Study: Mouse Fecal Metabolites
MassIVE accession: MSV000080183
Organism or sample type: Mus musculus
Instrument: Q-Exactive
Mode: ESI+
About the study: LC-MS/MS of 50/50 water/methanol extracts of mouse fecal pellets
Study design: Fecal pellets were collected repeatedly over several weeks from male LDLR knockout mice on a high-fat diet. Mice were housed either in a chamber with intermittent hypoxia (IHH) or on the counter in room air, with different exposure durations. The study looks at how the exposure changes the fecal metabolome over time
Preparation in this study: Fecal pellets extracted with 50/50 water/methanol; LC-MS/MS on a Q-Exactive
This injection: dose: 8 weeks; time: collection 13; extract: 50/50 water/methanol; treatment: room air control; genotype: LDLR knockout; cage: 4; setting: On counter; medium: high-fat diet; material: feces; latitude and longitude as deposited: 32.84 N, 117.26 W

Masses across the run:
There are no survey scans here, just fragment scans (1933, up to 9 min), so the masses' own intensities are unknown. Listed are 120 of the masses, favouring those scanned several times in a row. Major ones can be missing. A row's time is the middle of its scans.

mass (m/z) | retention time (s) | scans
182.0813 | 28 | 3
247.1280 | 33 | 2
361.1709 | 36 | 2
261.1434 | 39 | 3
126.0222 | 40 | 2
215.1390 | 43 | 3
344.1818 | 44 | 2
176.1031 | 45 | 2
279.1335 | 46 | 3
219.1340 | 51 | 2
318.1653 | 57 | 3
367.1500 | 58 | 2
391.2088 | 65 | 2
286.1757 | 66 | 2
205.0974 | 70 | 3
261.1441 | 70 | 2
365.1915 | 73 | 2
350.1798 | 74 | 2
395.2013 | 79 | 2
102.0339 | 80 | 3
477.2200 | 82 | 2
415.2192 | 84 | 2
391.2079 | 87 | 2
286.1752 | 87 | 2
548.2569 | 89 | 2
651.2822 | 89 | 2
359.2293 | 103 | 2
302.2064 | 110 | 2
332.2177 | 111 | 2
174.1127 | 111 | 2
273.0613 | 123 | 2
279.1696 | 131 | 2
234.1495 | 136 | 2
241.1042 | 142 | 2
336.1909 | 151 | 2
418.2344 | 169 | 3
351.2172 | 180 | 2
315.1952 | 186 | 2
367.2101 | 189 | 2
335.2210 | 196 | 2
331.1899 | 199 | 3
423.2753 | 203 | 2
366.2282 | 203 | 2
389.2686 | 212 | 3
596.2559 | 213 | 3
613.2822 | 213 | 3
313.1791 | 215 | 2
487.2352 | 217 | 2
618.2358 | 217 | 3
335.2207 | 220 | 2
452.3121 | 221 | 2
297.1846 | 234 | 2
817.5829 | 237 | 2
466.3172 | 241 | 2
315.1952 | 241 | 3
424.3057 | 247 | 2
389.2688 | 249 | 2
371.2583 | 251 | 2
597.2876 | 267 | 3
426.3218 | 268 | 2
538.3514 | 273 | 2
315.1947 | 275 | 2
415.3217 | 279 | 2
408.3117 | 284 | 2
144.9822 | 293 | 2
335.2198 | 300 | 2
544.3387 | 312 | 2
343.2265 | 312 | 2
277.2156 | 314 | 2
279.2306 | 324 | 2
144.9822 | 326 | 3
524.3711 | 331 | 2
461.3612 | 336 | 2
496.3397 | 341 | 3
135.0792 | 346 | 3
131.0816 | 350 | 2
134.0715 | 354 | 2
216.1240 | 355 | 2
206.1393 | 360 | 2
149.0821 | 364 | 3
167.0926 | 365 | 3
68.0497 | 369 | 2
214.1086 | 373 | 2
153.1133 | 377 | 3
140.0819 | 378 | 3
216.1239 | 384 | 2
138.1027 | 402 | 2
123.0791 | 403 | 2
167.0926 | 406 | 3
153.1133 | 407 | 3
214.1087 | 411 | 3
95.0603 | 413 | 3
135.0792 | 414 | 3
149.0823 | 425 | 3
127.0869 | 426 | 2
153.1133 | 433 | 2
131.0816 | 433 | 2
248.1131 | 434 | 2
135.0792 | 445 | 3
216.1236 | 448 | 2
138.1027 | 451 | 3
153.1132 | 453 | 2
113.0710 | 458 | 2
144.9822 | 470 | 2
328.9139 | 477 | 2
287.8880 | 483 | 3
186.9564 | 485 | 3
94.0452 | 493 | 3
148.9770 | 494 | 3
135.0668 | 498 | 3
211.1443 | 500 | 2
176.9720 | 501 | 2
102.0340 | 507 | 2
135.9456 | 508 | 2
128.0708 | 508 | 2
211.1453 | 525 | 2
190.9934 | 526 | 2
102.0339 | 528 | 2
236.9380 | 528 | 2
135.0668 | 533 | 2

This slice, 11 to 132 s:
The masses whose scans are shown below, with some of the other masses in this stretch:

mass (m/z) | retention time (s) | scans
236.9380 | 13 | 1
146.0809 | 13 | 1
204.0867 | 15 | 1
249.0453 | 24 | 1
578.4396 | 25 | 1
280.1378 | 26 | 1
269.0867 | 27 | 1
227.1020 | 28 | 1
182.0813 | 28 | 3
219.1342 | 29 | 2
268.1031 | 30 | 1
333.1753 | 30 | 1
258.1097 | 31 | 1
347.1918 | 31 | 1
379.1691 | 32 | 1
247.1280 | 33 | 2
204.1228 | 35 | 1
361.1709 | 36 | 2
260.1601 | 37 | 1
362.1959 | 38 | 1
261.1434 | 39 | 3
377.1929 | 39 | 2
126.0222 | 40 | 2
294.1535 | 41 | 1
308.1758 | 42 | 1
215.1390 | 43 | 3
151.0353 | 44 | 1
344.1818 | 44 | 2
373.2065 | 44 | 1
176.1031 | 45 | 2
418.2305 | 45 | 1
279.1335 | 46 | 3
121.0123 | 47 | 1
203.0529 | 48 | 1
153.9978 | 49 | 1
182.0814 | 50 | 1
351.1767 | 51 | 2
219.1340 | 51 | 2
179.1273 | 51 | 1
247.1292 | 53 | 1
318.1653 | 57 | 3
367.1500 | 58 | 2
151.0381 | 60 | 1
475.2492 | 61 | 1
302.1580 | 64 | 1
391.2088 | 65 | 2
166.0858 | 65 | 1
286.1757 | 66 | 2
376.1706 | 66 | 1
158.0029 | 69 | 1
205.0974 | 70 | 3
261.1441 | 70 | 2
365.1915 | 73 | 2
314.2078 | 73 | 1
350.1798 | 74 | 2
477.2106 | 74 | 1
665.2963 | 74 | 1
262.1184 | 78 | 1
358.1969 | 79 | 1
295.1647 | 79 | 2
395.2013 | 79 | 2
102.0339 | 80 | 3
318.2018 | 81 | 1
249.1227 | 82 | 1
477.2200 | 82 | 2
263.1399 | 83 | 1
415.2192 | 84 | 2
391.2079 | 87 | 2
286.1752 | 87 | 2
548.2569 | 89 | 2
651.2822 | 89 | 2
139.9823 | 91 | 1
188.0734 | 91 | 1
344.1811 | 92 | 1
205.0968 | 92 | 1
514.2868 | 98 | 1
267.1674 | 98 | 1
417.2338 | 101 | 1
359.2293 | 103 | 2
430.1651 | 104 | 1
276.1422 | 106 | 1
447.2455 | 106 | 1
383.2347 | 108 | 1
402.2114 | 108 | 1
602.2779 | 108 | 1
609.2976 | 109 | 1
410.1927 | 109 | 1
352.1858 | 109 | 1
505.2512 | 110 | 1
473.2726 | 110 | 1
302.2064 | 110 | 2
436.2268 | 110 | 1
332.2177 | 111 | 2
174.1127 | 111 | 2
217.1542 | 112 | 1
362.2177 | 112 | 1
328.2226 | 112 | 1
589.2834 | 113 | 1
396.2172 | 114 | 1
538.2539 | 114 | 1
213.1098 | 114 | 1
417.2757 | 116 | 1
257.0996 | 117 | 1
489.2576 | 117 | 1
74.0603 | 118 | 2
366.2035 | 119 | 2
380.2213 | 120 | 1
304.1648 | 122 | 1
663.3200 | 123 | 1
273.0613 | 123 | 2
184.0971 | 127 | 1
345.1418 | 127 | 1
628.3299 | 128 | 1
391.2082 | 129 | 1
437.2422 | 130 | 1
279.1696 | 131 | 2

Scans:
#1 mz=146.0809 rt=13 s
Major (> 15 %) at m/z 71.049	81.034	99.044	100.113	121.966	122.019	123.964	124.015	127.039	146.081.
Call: Best ion formula, uncertain: C6H12NO3+. Much of the strong signal is not assigned to this ion.

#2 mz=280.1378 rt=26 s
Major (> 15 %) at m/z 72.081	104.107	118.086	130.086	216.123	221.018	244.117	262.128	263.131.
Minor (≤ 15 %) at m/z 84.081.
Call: Ion C11H22NO7+, likely [M+H]+ of C11H21NO7; structure open.
Candidates for C11H21NO7 [M+H]+, with the chance of each: N-(1-Deoxy-1-fructosyl)valine, CC(C)C(NCC1(O)OC(CO)C(O)C1O)C(=O)O 15%; CC(C)C(NCC(=O)C(O)C(O)C(O)CO)C(=O)O 8%; N-(1-deoxy-fructopyranos-1-yl)-valine betaine, CC(C)C(NCC1(O)OCC(O)C(O)C1O)C(=O)O 7%; none of these 70%
Peak assignments: m/z 72.081 C4H10N+; m/z 84.081 C5H10N+ loss of C6H12O7; m/z 104.107 C5H14NO+ loss of C6H8O6; m/z 118.086 C5H12NO2+ loss of C6H10O5; m/z 130.086 C6H12NO2+ loss of C5H10O5; m/z 216.123 C10H18NO4+ loss of CH2O2 + H2O; m/z 244.117 C11H18NO5+ loss of 2 H2O; m/z 262.128 C11H20NO6+ loss of H2O

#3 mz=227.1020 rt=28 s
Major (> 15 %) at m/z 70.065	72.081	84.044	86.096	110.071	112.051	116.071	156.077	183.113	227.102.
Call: Ion C10H15N2O4+, likely [M+H]+ of C10H14N2O4; structure open.
Candidates for C10H14N2O4 [M+H]+, with the chance of each: PyroGlu-Pro, O=C1CCC(C(=O)N2CCCC2C(=O)O)N1 13%; none of these 87%
Peak assignments: m/z 70.065 C4H8N+ loss of C6H7NO4; m/z 72.081 C4H10N+ loss of C6H5NO4; m/z 84.044 C4H6NO+ loss of C6H9NO3; m/z 86.096 C5H12N+ loss of C5H3NO4; m/z 116.071 C5H10NO2+ loss of C5H5NO2; m/z 183.113 C9H15N2O2+ loss of CO2; m/z 227.102 C10H15N2O4+ (precursor)

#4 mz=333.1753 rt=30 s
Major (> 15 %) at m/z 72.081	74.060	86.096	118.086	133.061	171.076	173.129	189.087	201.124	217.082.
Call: Ion C13H25N4O6+, likely [M+H]+ of C13H24N4O6; structure open.
Peak assignments: m/z 72.081 C4H10N+; m/z 74.060 C3H8NO+; m/z 86.096 C5H12N+; m/z 118.086 C5H12NO2+; m/z 133.061 C4H9N2O3+; m/z 171.076 C7H11N2O3+ loss of C6H14N2O3; m/z 173.129 C8H17N2O2+ loss of C5H8N2O4; m/z 189.087 C7H13N2O4+ loss of C6H12N2O2; m/z 201.124 C9H17N2O3+ loss of C4H8N2O3; m/z 217.082 C8H13N2O5+ loss of C5H12N2O

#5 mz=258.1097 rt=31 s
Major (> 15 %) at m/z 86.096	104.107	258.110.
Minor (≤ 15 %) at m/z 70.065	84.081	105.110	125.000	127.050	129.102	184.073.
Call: [M+H]+ of Glycero-3-phosphocholine (C8H20NO6P); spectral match. C[N+](C)(C)CCOP(=O)([O-])OCC(O)CO. Class: Lipids and lipid-like molecules > Glycerophospholipids.
Peak assignments: m/z 86.096 C5H12N+ loss of C3H9O6P; m/z 104.107 C5H14NO+ loss of C3H7O5P; m/z 125.000 C2H6O4P+ loss of C6H15NO2; m/z 184.073 C5H15NO4P+ loss of C3H6O2; m/z 258.110 C8H21NO6P+ (precursor)

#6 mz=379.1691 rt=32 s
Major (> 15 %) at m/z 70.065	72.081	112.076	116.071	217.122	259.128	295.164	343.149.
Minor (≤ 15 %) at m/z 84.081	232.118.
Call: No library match. No formula scored well. Losses from the precursor: 2 H2O to 343.149. By mass alone: 116.071 C5H10NO2+, 84.081 C5H10N+, 72.081 C4H10N+, 70.065 C4H8N+.

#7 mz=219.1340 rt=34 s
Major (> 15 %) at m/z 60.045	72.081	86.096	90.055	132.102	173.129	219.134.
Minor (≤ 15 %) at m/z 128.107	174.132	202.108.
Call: Serylleucine, C9H18N2O4, [M+H]+, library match (level 2). SMILES C(C)(C)CC(NC(=O)C(N)CO)C(=O)O Alternative with the same formula: Ser-Ile (CCC(C)C(NC(=O)C(N)CO)C(=O)O). Class: Organic acids and derivatives > Carboxylic acids and derivatives.
Peak assignments: m/z 60.045 C2H6NO+ loss of C7H13NO3; m/z 72.081 C4H10N+ loss of C5H9NO4; m/z 86.096 C5H12N+ loss of C4H7NO4; m/z 128.107 C7H14NO+ loss of C2H5NO3; m/z 132.102 C6H14NO2+ loss of C3H5NO2; m/z 173.129 C8H17N2O2+ loss of CH2O2; m/z 219.134 C9H19N2O4+ (precursor)

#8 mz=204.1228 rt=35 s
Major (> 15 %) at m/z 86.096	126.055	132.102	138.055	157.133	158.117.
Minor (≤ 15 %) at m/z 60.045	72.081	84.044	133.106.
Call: The ion is C9H18NO4+. Likely class: Carboxylic acids and derivatives.
Peak assignments: m/z 60.045 C2H6NO+ loss of C7H12O3; m/z 72.081 C4H10N+ loss of C5H8O4; m/z 84.044 C4H6NO+ loss of C5H12O3; m/z 86.096 C5H12N+ loss of C4H6O4; m/z 126.055 C6H8NO2+; m/z 132.102 C6H14NO2+ loss of C3H4O2; m/z 138.055 C7H8NO2+; m/z 158.117 C8H16NO2+ loss of CH2O2

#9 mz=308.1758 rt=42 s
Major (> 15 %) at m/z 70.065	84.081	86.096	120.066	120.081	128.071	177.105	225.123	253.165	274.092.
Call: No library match. No formula scored well. By mass alone: 120.081 C8H10N+, 120.066 C4H10NO3+, 86.096 C5H12N+, 84.081 C5H10N+, 70.065 C4H8N+.

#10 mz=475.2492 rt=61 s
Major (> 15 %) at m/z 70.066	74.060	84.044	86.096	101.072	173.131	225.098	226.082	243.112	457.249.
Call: Ion C19H35N6O8+, likely [M+H]+ of C19H34N6O8; structure open. Likely class: Polypeptides.
Candidates for C19H34N6O8 [M+H]+, with the chance of each: CC(C)CC(NC(=O)C(NC(=O)C(CC(N)=O)NC(=O)C(N)CCC(N)=O)C(C)O)C(=O)O (in silico) 9%; CCC(C)C(NC(=O)C(NC(=O)C(CC(N)=O)NC(=O)C(N)CCC(N)=O)C(C)O)C(=O)O (in silico) 4%; none of these 87%
Peak assignments: m/z 70.066 C4H8N+; m/z 74.060 C3H8NO+; m/z 84.044 C4H6NO+; m/z 86.096 C5H12N+; m/z 226.082 C9H12N3O4+; m/z 243.112 C14H15N2O2+

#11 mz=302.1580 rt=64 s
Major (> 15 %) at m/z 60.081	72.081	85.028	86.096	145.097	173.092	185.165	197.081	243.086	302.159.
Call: Lipid: CAR 7:2;O2 (C14H23NO6, [M+H]+).
Peak assignments: m/z 60.081 C3H10N+; m/z 72.081 C4H10N+; m/z 85.028 C4H5O2+; m/z 86.096 C5H12N+; m/z 197.081 C10H13O4+ loss of C4H11NO2; m/z 243.086 C11H15O6+ loss of C3H9N; m/z 302.159 C14H24NO6+ (precursor)

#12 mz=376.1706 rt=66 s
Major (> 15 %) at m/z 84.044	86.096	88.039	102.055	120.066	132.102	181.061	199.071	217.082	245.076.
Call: Ion C15H26N3O8+, likely [M+H]+ of C15H25N3O8; structure open. Likely class: Polypeptides.
Candidates for C15H25N3O8 [M+H]+, with the chance of each: Asp-Glu-Leu, CC(C)CC(NC(=O)C(CCC(=O)O)NC(=O)C(N)CC(=O)O)C(=O)O 10%; Asp-Glu-Ile, CCC(C)C(NC(=O)C(CCC(=O)O)NC(=O)C(N)CC(=O)O)C(=O)O 7%; Glu-Asp-Ile, CCC(C)C(NC(=O)C(CC(=O)O)NC(=O)C(N)CCC(=O)O)C(=O)O 4%; none of these 79%
Peak assignments: m/z 84.044 C4H6NO+; m/z 86.096 C5H12N+; m/z 88.039 C3H6NO2+; m/z 102.055 C4H8NO2+; m/z 120.066 C4H10NO3+; m/z 132.102 C6H14NO2+; m/z 181.061 C8H9N2O3+ loss of C7H17NO5; m/z 199.071 C8H11N2O4+ loss of C7H15NO4; m/z 217.082 C8H13N2O5+ loss of C7H13NO3; m/z 245.076 C9H13N2O6+ loss of C6H13NO2

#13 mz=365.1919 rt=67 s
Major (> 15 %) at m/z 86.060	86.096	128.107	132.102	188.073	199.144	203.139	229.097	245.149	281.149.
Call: Ion C15H29N2O8+, likely [M+H]+ of C15H28N2O8; structure open. Likely class: Carboxylic acids and derivatives.
Peak assignments: m/z 86.060 C4H8NO+; m/z 86.096 C5H12N+; m/z 128.107 C7H14NO+; m/z 132.102 C6H14NO2+; m/z 199.144 C10H19N2O2+ loss of C5H10O6; m/z 203.139 C9H19N2O3+ loss of C6H10O5; m/z 245.149 C11H21N2O4+ loss of C4H8O4; m/z 281.149 C14H21N2O4+

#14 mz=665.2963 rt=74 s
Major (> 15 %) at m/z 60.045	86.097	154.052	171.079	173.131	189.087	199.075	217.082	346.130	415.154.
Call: Ion C26H45N6O14+, likely [M+H]+ of C26H44N6O14; structure open. Likely class: Polypeptides.
Peak assignments: m/z 60.045 C2H6NO+; m/z 86.097 C5H12N+; m/z 154.052 C10H6N2+•; m/z 171.079 C10H9N3+•; m/z 189.087 C7H13N2O4+; m/z 199.075 C13H11O2+

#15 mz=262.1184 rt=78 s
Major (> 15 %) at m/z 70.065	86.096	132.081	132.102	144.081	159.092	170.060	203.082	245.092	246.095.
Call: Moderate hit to Trp-gly, O=C(NCC(=O)O)C(N)Cc1c[nH]c2ccccc12; C13H15N3O3 as [M+H]+. The formula is firmer than the structure.
Peak assignments: m/z 132.081 C9H10N+ loss of C4H6N2O3; m/z 144.081 C10H10N+ loss of C3H6N2O3; m/z 159.092 C10H11N2+ loss of C3H5NO3; m/z 170.060 C11H8NO+ loss of C2H8N2O2; m/z 203.082 C11H11N2O2+ loss of C2H5NO; m/z 245.092 C13H13N2O3+ loss of NH3

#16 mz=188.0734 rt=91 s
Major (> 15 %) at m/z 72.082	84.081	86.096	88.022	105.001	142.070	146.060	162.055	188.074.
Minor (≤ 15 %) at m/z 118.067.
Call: Best ion formula, uncertain: C8H14NO2S+. This spectrum alone may not be enough to confirm it.

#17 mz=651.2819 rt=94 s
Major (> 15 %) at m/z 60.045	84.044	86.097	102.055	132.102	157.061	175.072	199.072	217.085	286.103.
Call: Ion C25H43N6O14+, likely [M+H]+ of C25H42N6O14; structure open.
Peak assignments: m/z 60.045 C2H6NO+; m/z 84.044 C4H6NO+; m/z 86.097 C5H12N+; m/z 102.055 C4H8NO2+; m/z 132.102 C6H14NO2+; m/z 157.061 C6H9N2O3+; m/z 175.072 C6H11N2O4+; m/z 199.072 C8H11N2O4+; m/z 217.085 C13H13O3+; m/z 286.103 C11H16N3O6+

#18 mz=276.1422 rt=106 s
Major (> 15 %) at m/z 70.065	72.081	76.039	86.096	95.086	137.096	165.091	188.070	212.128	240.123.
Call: Ion C12H22NO6+, likely [M+H]+ of C12H21NO6; structure open. Likely class: Carboxylic acids and derivatives.
Peak assignments: m/z 70.065 C4H8N+; m/z 72.081 C4H10N+; m/z 76.039 C2H6NO2+; m/z 86.096 C5H12N+ loss of C7H10O6; m/z 95.086 C7H11+ loss of C5H11NO6; m/z 137.096 C9H13O+ loss of C3H9NO5; m/z 165.091 C10H13O2+; m/z 188.070 C11H10NO2+; m/z 212.128 C11H18NO3+ loss of CH2O2 + H2O; m/z 240.123 C12H18NO4+ loss of 2 H2O

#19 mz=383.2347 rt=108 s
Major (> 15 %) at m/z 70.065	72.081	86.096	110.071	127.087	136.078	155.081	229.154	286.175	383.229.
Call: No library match. No formula scored well. By mass alone: 127.087 C6H11N2O+, 86.096 C5H12N+, 72.081 C4H10N+, 70.065 C4H8N+.

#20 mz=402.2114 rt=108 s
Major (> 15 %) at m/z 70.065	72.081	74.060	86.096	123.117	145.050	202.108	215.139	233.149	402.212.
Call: Ion C19H32NO8+, likely [M+H]+ of C19H31NO8; structure open. Likely class: Carboxylic acids and derivatives. A better scan would help confirm this.
Candidates for C19H31NO8 [M+H]+, with the chance of each: CC1(C)CC(OC(=O)CCC(=O)O)CC(C)(C)N1CCOC(=O)CCC(=O)O (in silico) 18%; none of these 82%
Peak assignments: m/z 70.065 C4H8N+; m/z 72.081 C4H10N+; m/z 74.060 C3H8NO+; m/z 86.096 C5H12N+; m/z 123.117 C9H15+; m/z 145.050 C6H9O4+; m/z 202.108 C9H16NO4+; m/z 402.212 C19H32NO8+ (precursor)

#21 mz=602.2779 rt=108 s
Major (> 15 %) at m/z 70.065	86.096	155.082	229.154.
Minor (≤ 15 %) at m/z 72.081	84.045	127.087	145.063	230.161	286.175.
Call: The ion is C24H40N7O11+. Likely class: Polypeptides.
Peak assignments: m/z 70.065 C4H8N+; m/z 72.081 C4H10N+; m/z 86.096 C5H12N+; m/z 127.087 C6H11N2O+; m/z 155.082 C7H11N2O2+; m/z 229.154 C11H21N2O3+; m/z 230.161 C9H20N5O2+

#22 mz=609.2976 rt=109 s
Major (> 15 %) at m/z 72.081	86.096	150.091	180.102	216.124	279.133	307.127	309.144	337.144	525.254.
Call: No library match. No formula scored well. By mass alone: 86.096 C5H12N+, 72.081 C4H10N+.

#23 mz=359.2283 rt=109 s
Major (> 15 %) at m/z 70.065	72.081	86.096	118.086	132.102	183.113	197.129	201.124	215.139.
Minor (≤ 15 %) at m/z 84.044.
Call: [M+H]+ of C16H30N4O5; a weak lead is Gln-Val-Leu, CC(C)CC(NC(=O)C(NC(=O)C(N)CCC(N)=O)C(C)C)C(=O)O or something close to it.
Candidates for C16H30N4O5 [M+H]+, with the chance of each: Gln-Val-Leu, CC(C)CC(NC(=O)C(NC(=O)C(N)CCC(N)=O)C(C)C)C(=O)O 33%; Gln-Val-Ile, CCC(C)C(NC(=O)C(NC(=O)C(N)CCC(N)=O)C(C)C)C(=O)O 12%; none of these 55%
Peak assignments: m/z 70.065 C4H8N+; m/z 72.081 C4H10N+; m/z 84.044 C4H6NO+; m/z 86.096 C5H12N+; m/z 118.086 C5H12NO2+; m/z 132.102 C6H14NO2+; m/z 183.113 C9H15N2O2+ loss of C7H16N2O3; m/z 197.129 C10H17N2O2+ loss of C6H14N2O3; m/z 201.124 C9H17N2O3+ loss of C7H14N2O2; m/z 215.139 C10H19N2O3+ loss of C6H12N2O2

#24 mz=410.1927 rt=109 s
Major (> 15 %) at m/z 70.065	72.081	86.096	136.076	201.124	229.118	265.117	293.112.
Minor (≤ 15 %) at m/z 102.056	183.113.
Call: Ion C19H28N3O7+, likely [M+H]+ of C19H27N3O7; structure open.
Candidates for C19H27N3O7 [M+H]+, with the chance of each: Tyr-Glu-Val, CC(C)C(NC(=O)C(CCC(=O)O)NC(=O)C(N)Cc1ccc(O)cc1)C(=O)O 14%; Glu-Tyr-Val, CC(C)C(NC(=O)C(Cc1ccc(O)cc1)NC(=O)C(N)CCC(=O)O)C(=O)O 5%; none of these 81%
Peak assignments: m/z 70.065 C4H8N+; m/z 72.081 C4H10N+; m/z 86.096 C5H12N+; m/z 102.056 C4H8NO2+; m/z 136.076 C8H10NO+; m/z 183.113 C9H15N2O2+; m/z 201.124 C9H17N2O3+; m/z 229.118 C10H17N2O4+ loss of C9H11NO3; m/z 265.117 C13H17N2O4+ loss of C6H11NO3; m/z 293.112 C14H17N2O5+ loss of C5H11NO2

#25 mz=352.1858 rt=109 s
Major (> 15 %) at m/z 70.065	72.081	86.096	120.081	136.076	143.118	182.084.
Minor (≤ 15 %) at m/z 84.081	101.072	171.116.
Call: Ion C17H26N3O5+, likely [M+H]+ of C17H25N3O5; structure open.
Candidates for C17H25N3O5 [M+H]+, with the chance of each: Gly-Leu-Tyr, CC(C)CC(NC(=O)CN)C(=O)NC(Cc1ccc(O)cc1)C(=O)O 7%; Gly-Ile-Tyr, CCC(C)C(NC(=O)CN)C(=O)NC(Cc1ccc(O)cc1)C(=O)O 6%; Ile-Gly-Tyr, CCC(C)C(N)C(=O)NCC(=O)NC(Cc1ccc(O)cc1)C(=O)O 6%; Leu-Gly-Tyr, CC(C)CC(N)C(=O)NCC(=O)NC(Cc1ccc(O)cc1)C(=O)O 5%; none of these 76%
Peak assignments: m/z 70.065 C4H8N+; m/z 72.081 C4H10N+; m/z 84.081 C5H10N+; m/z 86.096 C5H12N+; m/z 120.081 C8H10N+; m/z 136.076 C8H10NO+; m/z 143.118 C7H15N2O+; m/z 182.084 C12H10N2+•

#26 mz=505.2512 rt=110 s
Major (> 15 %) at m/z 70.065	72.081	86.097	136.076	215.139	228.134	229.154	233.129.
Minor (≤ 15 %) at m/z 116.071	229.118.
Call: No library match. Tentative formulas, best first: C24H38N2NaO8+ 0.11. By mass alone: 136.076 C8H10NO+, 116.071 C5H10NO2+, 86.097 C5H12N+, 72.081 C4H10N+, 70.065 C4H8N+.

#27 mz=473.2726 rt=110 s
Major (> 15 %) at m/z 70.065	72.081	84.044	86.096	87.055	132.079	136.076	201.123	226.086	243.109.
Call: Best ion formula, uncertain: C20H37N6O7+. A better scan would help confirm this.
Peak assignments: m/z 70.065 C4H8N+; m/z 72.081 C4H10N+; m/z 84.044 C4H6NO+; m/z 86.096 C5H12N+; m/z 87.055 C3H7N2O+; m/z 136.076 C8H10NO+; m/z 201.123 C9H17N2O3+; m/z 226.086 C14H12NO2+; m/z 243.109 C9H15N4O4+

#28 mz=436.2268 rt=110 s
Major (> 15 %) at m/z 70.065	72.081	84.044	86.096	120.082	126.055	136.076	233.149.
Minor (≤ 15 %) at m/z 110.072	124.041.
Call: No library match. No formula scored well. Losses from the precursor: C8H13NO5 to 233.149. By mass alone: 136.076 C8H10NO+, 126.055 C6H8NO2+, 86.096 C5H12N+, 84.044 C4H6NO+, 72.081 C4H10N+, 70.065 C4H8N+.

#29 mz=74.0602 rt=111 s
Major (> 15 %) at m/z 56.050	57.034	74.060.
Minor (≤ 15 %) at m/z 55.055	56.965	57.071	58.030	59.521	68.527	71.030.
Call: The ion is C3H8NO+. Possibly formed in the source.
Peak assignments: m/z 56.050 C3H6N+ loss of H2O; m/z 57.034 C3H5O+ loss of NH3; m/z 58.030 C2H4NO+ loss of CH4; m/z 74.060 C3H8NO+ (precursor)

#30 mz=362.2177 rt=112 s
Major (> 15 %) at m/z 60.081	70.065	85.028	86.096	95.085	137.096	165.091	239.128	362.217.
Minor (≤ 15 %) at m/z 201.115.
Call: Probably CAR 10:1;O3, C17H31NO7, as [M+H]+.
Peak assignments: m/z 60.081 C3H10N+; m/z 70.065 C4H8N+; m/z 85.028 C4H5O2+; m/z 86.096 C5H12N+; m/z 95.085 C7H11+; m/z 137.096 C9H13O+; m/z 165.091 C10H13O2+; m/z 362.217 C17H32NO7+ (precursor)

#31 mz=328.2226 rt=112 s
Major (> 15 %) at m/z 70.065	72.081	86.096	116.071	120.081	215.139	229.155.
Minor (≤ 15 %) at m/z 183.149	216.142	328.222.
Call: Ion C16H30N3O4+, likely [M+H]+ of C16H29N3O4; structure open. Likely class: Carboxylic acids and derivatives.
Candidates for C16H29N3O4 [M+H]+, with the chance of each: Ile-Val-Pro, CCC(C)C(N)C(=O)NC(C(=O)N1CCCC1C(=O)O)C(C)C 9%; Ile-Pro-Val, CCC(C)C(N)C(=O)N1CCCC1C(=O)NC(C(=O)O)C(C)C 7%; Val-Ile-Pro, CCC(C)C(NC(=O)C(N)C(C)C)C(=O)N1CCCC1C(=O)O 3%; none of these 81%
Peak assignments: m/z 70.065 C4H8N+; m/z 72.081 C4H10N+; m/z 86.096 C5H12N+; m/z 116.071 C5H10NO2+; m/z 120.081 C8H10N+; m/z 183.149 C10H19N2O+ loss of C6H11NO3; m/z 215.139 C10H19N2O3+ loss of C6H11NO; m/z 229.155 C11H21N2O3+ loss of C5H9NO; m/z 328.222 C16H30N3O4+ (precursor)

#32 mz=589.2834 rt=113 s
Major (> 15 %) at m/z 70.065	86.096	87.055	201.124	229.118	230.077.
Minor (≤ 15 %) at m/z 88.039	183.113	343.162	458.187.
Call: Best ion formula, uncertain: C24H41N6O11+.
Peak assignments: m/z 70.065 C4H8N+; m/z 86.096 C5H12N+; m/z 87.055 C3H7N2O+; m/z 88.039 C3H6NO2+; m/z 183.113 C9H15N2O2+; m/z 201.124 C9H17N2O3+; m/z 229.118 C10H17N2O4+; m/z 230.077 C8H12N3O5+; m/z 458.187 C18H28N5O9+ loss of C6H13NO2

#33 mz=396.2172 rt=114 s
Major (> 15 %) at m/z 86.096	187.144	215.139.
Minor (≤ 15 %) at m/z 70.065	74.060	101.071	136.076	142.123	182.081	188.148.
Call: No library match. No formula scored well. By mass alone: 142.123 C8H16NO+, 101.071 C4H9N2O+, 86.096 C5H12N+, 74.060 C3H8NO+, 70.065 C4H8N+.

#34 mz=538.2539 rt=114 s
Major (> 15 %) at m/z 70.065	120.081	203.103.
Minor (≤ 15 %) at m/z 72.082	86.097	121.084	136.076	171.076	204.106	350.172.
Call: Ion C24H36N5O9+, likely [M+H]+ of C24H35N5O9; structure open. Likely class: Polypeptides.
Candidates for C24H35N5O9 [M+H]+, with the chance of each: CC(O)C(NC(=O)C(N)CO)C(=O)NC(Cc1ccccc1)C(=O)N1CCCC1C(=O)NC(CO)C(=O)O (in silico) 11%; none of these 89%
Peak assignments: m/z 70.065 C4H8N+; m/z 72.082 C4H10N+; m/z 86.097 C5H12N+; m/z 120.081 C8H10N+; m/z 136.076 C8H10NO+; m/z 171.076 C7H11N2O3+; m/z 203.103 C8H15N2O4+; m/z 350.172 C17H24N3O5+ loss of C7H12N2O4

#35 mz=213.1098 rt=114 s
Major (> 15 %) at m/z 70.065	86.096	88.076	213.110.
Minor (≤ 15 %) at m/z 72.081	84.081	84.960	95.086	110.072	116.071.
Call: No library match. No formula scored well. By mass alone: 88.076 C4H10NO+, 72.081 C4H10N+, 70.065 C4H8N+.

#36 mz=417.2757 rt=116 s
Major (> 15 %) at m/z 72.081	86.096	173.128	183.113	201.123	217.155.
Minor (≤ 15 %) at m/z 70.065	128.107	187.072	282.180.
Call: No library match. Tentative formulas, best first: C24H37N2O4+ 0.18. By mass alone: 86.096 C5H12N+, 72.081 C4H10N+, 70.065 C4H8N+.

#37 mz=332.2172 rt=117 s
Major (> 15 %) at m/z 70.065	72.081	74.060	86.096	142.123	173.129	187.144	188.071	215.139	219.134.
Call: [M+H]+ of C15H29N3O5; a weak lead is Ile-Thr-Val, CCC(C)C(N)C(=O)NC(C(=O)NC(C(=O)O)C(C)C)C(C)O or something close to it. Likely class: Polypeptides.
Candidates for C15H29N3O5 [M+H]+, with the chance of each: Ile-Thr-Val, CCC(C)C(N)C(=O)NC(C(=O)NC(C(=O)O)C(C)C)C(C)O 41%; Leu-Thr-Val, CC(C)CC(N)C(=O)NC(C(=O)NC(C(=O)O)C(C)C)C(C)O 7%; none of these 52%
Peak assignments: m/z 70.065 C4H8N+; m/z 72.081 C4H10N+; m/z 74.060 C3H8NO+; m/z 86.096 C5H12N+; m/z 142.123 C8H16NO+ loss of C7H14N2O4; m/z 173.129 C8H17N2O2+ loss of C7H13NO3; m/z 187.144 C9H19N2O2+ loss of C6H11NO3; m/z 215.139 C10H19N2O3+ loss of C5H11NO2; m/z 219.134 C9H19N2O4+ loss of C6H11NO

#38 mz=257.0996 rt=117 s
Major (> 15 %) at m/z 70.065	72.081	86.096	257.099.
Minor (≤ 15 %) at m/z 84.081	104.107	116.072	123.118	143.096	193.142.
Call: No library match. No formula scored well. By mass alone: 104.107 C5H14NO+, 86.096 C5H12N+, 84.081 C5H10N+, 72.081 C4H10N+, 70.065 C4H8N+.

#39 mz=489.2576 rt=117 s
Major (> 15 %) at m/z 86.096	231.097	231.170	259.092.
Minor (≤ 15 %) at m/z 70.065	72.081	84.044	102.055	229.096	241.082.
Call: Ion C21H37N4O9+, likely [M+H]+ of C21H36N4O9; structure open. Likely class: Polypeptides.
Peak assignments: m/z 70.065 C4H8N+; m/z 72.081 C4H10N+; m/z 84.044 C4H6NO+; m/z 86.096 C5H12N+; m/z 102.055 C4H8NO2+; m/z 229.096 C13H13N2O2+; m/z 231.097 C9H15N2O5+; m/z 231.170 C11H23N2O3+; m/z 241.082 C10H13N2O5+; m/z 259.092 C10H15N2O6+

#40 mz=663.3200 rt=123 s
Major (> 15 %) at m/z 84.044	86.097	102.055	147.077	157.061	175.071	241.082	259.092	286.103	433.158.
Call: Ion C27H47N6O13+, likely [M+H]+ of C27H46N6O13; structure open.
Peak assignments: m/z 84.044 C4H6NO+; m/z 86.097 C5H12N+; m/z 102.055 C4H8NO2+; m/z 147.077 C5H11N2O3+; m/z 157.061 C6H9N2O3+; m/z 175.071 C6H11N2O4+; m/z 241.082 C10H13N2O5+; m/z 259.092 C10H15N2O6+; m/z 286.103 C11H16N3O6+; m/z 433.158 C16H25N4O10+

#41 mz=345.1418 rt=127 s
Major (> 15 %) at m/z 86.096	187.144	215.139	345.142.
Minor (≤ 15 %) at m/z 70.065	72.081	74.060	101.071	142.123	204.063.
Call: The ion is C16H22N2NaO5+. This ion alone may not settle the call.
Peak assignments: m/z 70.065 C4H8N+; m/z 72.081 C4H10N+; m/z 74.060 C3H8NO+; m/z 86.096 C5H12N+; m/z 101.071 C4H9N2O+; m/z 142.123 C8H16NO+; m/z 187.144 C9H19N2O2+ loss of C7H3NaO3; m/z 204.063 C9H11NNaO3+ loss of C7H11NO2; m/z 215.139 C10H19N2O3+ loss of C6H3NaO2; m/z 345.142 C16H22N2NaO5+ (precursor)

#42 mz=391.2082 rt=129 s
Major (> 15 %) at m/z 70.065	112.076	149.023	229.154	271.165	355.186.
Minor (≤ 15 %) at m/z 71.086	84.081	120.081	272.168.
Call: Ion C17H31N2O8+, likely [M+H]+ of C17H30N2O8; structure open. Likely class: Carboxylic acids and derivatives.
Peak assignments: m/z 70.065 C4H8N+; m/z 71.086 C5H11+; m/z 84.081 C5H10N+; m/z 112.076 C6H10NO+; m/z 120.081 C8H10N+; m/z 149.023 C8H5O3+; m/z 229.154 C11H21N2O3+ loss of C6H10O5; m/z 271.165 C13H23N2O4+ loss of C4H8O4; m/z 355.186 C17H27N2O6+ loss of 2 H2O

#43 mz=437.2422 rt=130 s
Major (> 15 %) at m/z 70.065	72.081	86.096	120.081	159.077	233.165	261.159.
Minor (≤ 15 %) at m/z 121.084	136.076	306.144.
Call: Ion C21H33N4O6+, likely [M+H]+ of C21H32N4O6; structure open. Likely class: Polypeptides.
Candidates for C21H32N4O6 [M+H]+, with the chance of each: CC(C)CC(NC(=O)C(N)Cc1ccccc1)C(=O)NC(C)C(=O)NC(CO)C(=O)O (in silico) 13%; CCC(C)C(NC(=O)C(N)Cc1ccccc1)C(=O)NC(C)C(=O)NC(CO)C(=O)O (in silico) 4%; none of these 83%
Peak assignments: m/z 70.065 C4H8N+; m/z 72.081 C4H10N+; m/z 86.096 C5H12N+; m/z 120.081 C8H10N+; m/z 136.076 C8H10NO+; m/z 159.077 C6H11N2O3+; m/z 233.165 C14H21N2O+; m/z 261.159 C15H21N2O2+ loss of C6H12N2O4; m/z 306.144 C15H20N3O4+ loss of C6H13NO2

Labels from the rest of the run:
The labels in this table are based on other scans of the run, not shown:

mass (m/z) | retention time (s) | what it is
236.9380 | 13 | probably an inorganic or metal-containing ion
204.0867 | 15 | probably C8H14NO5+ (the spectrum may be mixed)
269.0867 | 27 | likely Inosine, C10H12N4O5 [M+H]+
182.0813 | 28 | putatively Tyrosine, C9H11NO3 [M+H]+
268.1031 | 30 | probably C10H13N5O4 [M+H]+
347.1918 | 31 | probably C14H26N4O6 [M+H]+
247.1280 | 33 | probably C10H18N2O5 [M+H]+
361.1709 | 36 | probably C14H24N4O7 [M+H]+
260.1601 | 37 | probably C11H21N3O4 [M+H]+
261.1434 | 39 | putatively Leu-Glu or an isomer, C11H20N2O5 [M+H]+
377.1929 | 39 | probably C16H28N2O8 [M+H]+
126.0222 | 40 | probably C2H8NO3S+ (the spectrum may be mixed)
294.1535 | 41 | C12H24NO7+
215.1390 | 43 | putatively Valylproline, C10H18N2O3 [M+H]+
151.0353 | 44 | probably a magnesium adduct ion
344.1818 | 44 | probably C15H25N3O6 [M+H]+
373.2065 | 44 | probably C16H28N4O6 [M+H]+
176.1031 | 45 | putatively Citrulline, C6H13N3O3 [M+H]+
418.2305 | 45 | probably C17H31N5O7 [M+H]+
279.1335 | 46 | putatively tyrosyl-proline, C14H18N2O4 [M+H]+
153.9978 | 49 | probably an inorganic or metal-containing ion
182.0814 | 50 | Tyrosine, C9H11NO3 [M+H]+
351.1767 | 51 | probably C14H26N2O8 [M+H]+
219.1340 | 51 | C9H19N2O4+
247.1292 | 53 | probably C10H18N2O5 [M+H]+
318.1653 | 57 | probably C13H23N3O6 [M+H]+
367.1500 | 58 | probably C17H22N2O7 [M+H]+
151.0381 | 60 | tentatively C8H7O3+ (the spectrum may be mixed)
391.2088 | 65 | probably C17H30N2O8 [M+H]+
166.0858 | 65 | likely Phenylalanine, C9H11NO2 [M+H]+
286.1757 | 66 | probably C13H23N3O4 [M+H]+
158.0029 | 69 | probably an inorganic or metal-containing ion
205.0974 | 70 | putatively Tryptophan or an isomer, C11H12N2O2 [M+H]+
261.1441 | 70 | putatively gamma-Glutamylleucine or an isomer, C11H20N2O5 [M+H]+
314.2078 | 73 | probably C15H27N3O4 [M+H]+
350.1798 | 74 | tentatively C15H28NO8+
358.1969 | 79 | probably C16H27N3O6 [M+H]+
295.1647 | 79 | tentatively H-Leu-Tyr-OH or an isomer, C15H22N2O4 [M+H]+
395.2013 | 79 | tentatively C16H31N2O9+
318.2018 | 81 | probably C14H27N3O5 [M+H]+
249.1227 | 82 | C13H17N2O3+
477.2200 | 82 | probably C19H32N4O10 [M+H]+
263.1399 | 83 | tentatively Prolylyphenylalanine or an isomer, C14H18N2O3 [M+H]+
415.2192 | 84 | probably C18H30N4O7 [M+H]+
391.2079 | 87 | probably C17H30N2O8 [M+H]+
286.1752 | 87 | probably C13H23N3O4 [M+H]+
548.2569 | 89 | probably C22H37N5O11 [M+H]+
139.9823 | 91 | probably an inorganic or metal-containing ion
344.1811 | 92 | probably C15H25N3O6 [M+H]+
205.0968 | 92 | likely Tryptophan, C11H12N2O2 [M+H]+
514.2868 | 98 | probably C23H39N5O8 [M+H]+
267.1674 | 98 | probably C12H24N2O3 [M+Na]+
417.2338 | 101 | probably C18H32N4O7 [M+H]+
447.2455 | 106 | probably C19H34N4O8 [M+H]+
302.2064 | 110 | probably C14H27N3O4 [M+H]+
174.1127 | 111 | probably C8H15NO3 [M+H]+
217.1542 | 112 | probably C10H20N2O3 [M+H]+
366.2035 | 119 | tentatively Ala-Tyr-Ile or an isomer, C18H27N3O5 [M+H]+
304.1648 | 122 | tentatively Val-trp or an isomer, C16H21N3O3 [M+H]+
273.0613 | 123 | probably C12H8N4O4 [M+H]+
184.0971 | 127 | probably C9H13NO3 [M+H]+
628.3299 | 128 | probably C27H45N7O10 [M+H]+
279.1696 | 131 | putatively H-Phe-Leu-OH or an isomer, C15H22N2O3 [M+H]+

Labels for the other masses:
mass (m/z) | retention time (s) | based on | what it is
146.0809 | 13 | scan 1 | tentatively C6H12NO3+ (the spectrum may be mixed)
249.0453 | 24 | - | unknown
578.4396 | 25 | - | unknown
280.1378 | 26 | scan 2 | probably C11H21NO7 [M+H]+
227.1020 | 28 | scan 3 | probably C10H14N2O4 [M+H]+
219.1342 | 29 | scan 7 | putatively Serylleucine or an isomer, C9H18N2O4 [M+H]+
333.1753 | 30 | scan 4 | probably C13H24N4O6 [M+H]+
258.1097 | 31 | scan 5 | putatively Glycero-3-phosphocholine, C8H20NO6P [M+H]+
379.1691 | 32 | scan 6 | unknown
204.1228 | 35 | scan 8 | C9H18NO4+
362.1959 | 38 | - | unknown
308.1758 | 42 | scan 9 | unknown
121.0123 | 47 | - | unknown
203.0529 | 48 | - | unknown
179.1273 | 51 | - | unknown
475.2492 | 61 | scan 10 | probably C19H34N6O8 [M+H]+
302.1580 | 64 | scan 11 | CAR 7:2;O2, C14H23NO6 [M+H]+
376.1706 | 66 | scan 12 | probably C15H25N3O8 [M+H]+
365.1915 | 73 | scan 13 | probably C15H28N2O8 [M+H]+
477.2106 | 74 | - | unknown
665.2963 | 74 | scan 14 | probably C26H44N6O14 [M+H]+
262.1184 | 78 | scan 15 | tentatively Trp-gly or an isomer, C13H15N3O3 [M+H]+
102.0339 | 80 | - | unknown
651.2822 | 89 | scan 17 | probably C25H42N6O14 [M+H]+
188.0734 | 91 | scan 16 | tentatively C8H14NO2S+
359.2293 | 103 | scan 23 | tentatively Gln-Val-Leu or an isomer, C16H30N4O5 [M+H]+
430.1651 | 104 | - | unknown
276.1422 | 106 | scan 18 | probably C12H21NO6 [M+H]+
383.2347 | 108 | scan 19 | unknown
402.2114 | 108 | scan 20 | probably C19H31NO8 [M+H]+
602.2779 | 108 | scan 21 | C24H40N7O11+
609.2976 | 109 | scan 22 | unknown
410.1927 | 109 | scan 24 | probably C19H27N3O7 [M+H]+
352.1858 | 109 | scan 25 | probably C17H25N3O5 [M+H]+
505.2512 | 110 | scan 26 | unknown
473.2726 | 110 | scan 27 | tentatively C20H37N6O7+
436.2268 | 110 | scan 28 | unknown
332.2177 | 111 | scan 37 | tentatively Ile-Thr-Val or an isomer, C15H29N3O5 [M+H]+
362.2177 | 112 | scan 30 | likely CAR 10:1;O3, C17H31NO7 [M+H]+
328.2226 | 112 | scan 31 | probably C16H29N3O4 [M+H]+
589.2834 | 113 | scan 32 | tentatively C24H41N6O11+
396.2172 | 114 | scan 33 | unknown
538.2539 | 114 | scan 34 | probably C24H35N5O9 [M+H]+
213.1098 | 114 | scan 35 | unknown
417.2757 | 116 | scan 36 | unknown
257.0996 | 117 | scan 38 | unknown
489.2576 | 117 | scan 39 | probably C21H36N4O9 [M+H]+
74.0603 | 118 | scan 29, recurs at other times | C3H8NO+ (perhaps background, or a peak's tail)
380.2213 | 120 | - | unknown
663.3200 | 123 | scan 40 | probably C27H46N6O13 [M+H]+
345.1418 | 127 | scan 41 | probably C16H22N2NaO5+
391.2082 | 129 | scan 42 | probably C17H30N2O8 [M+H]+
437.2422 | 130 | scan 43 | probably C21H32N4O6 [M+H]+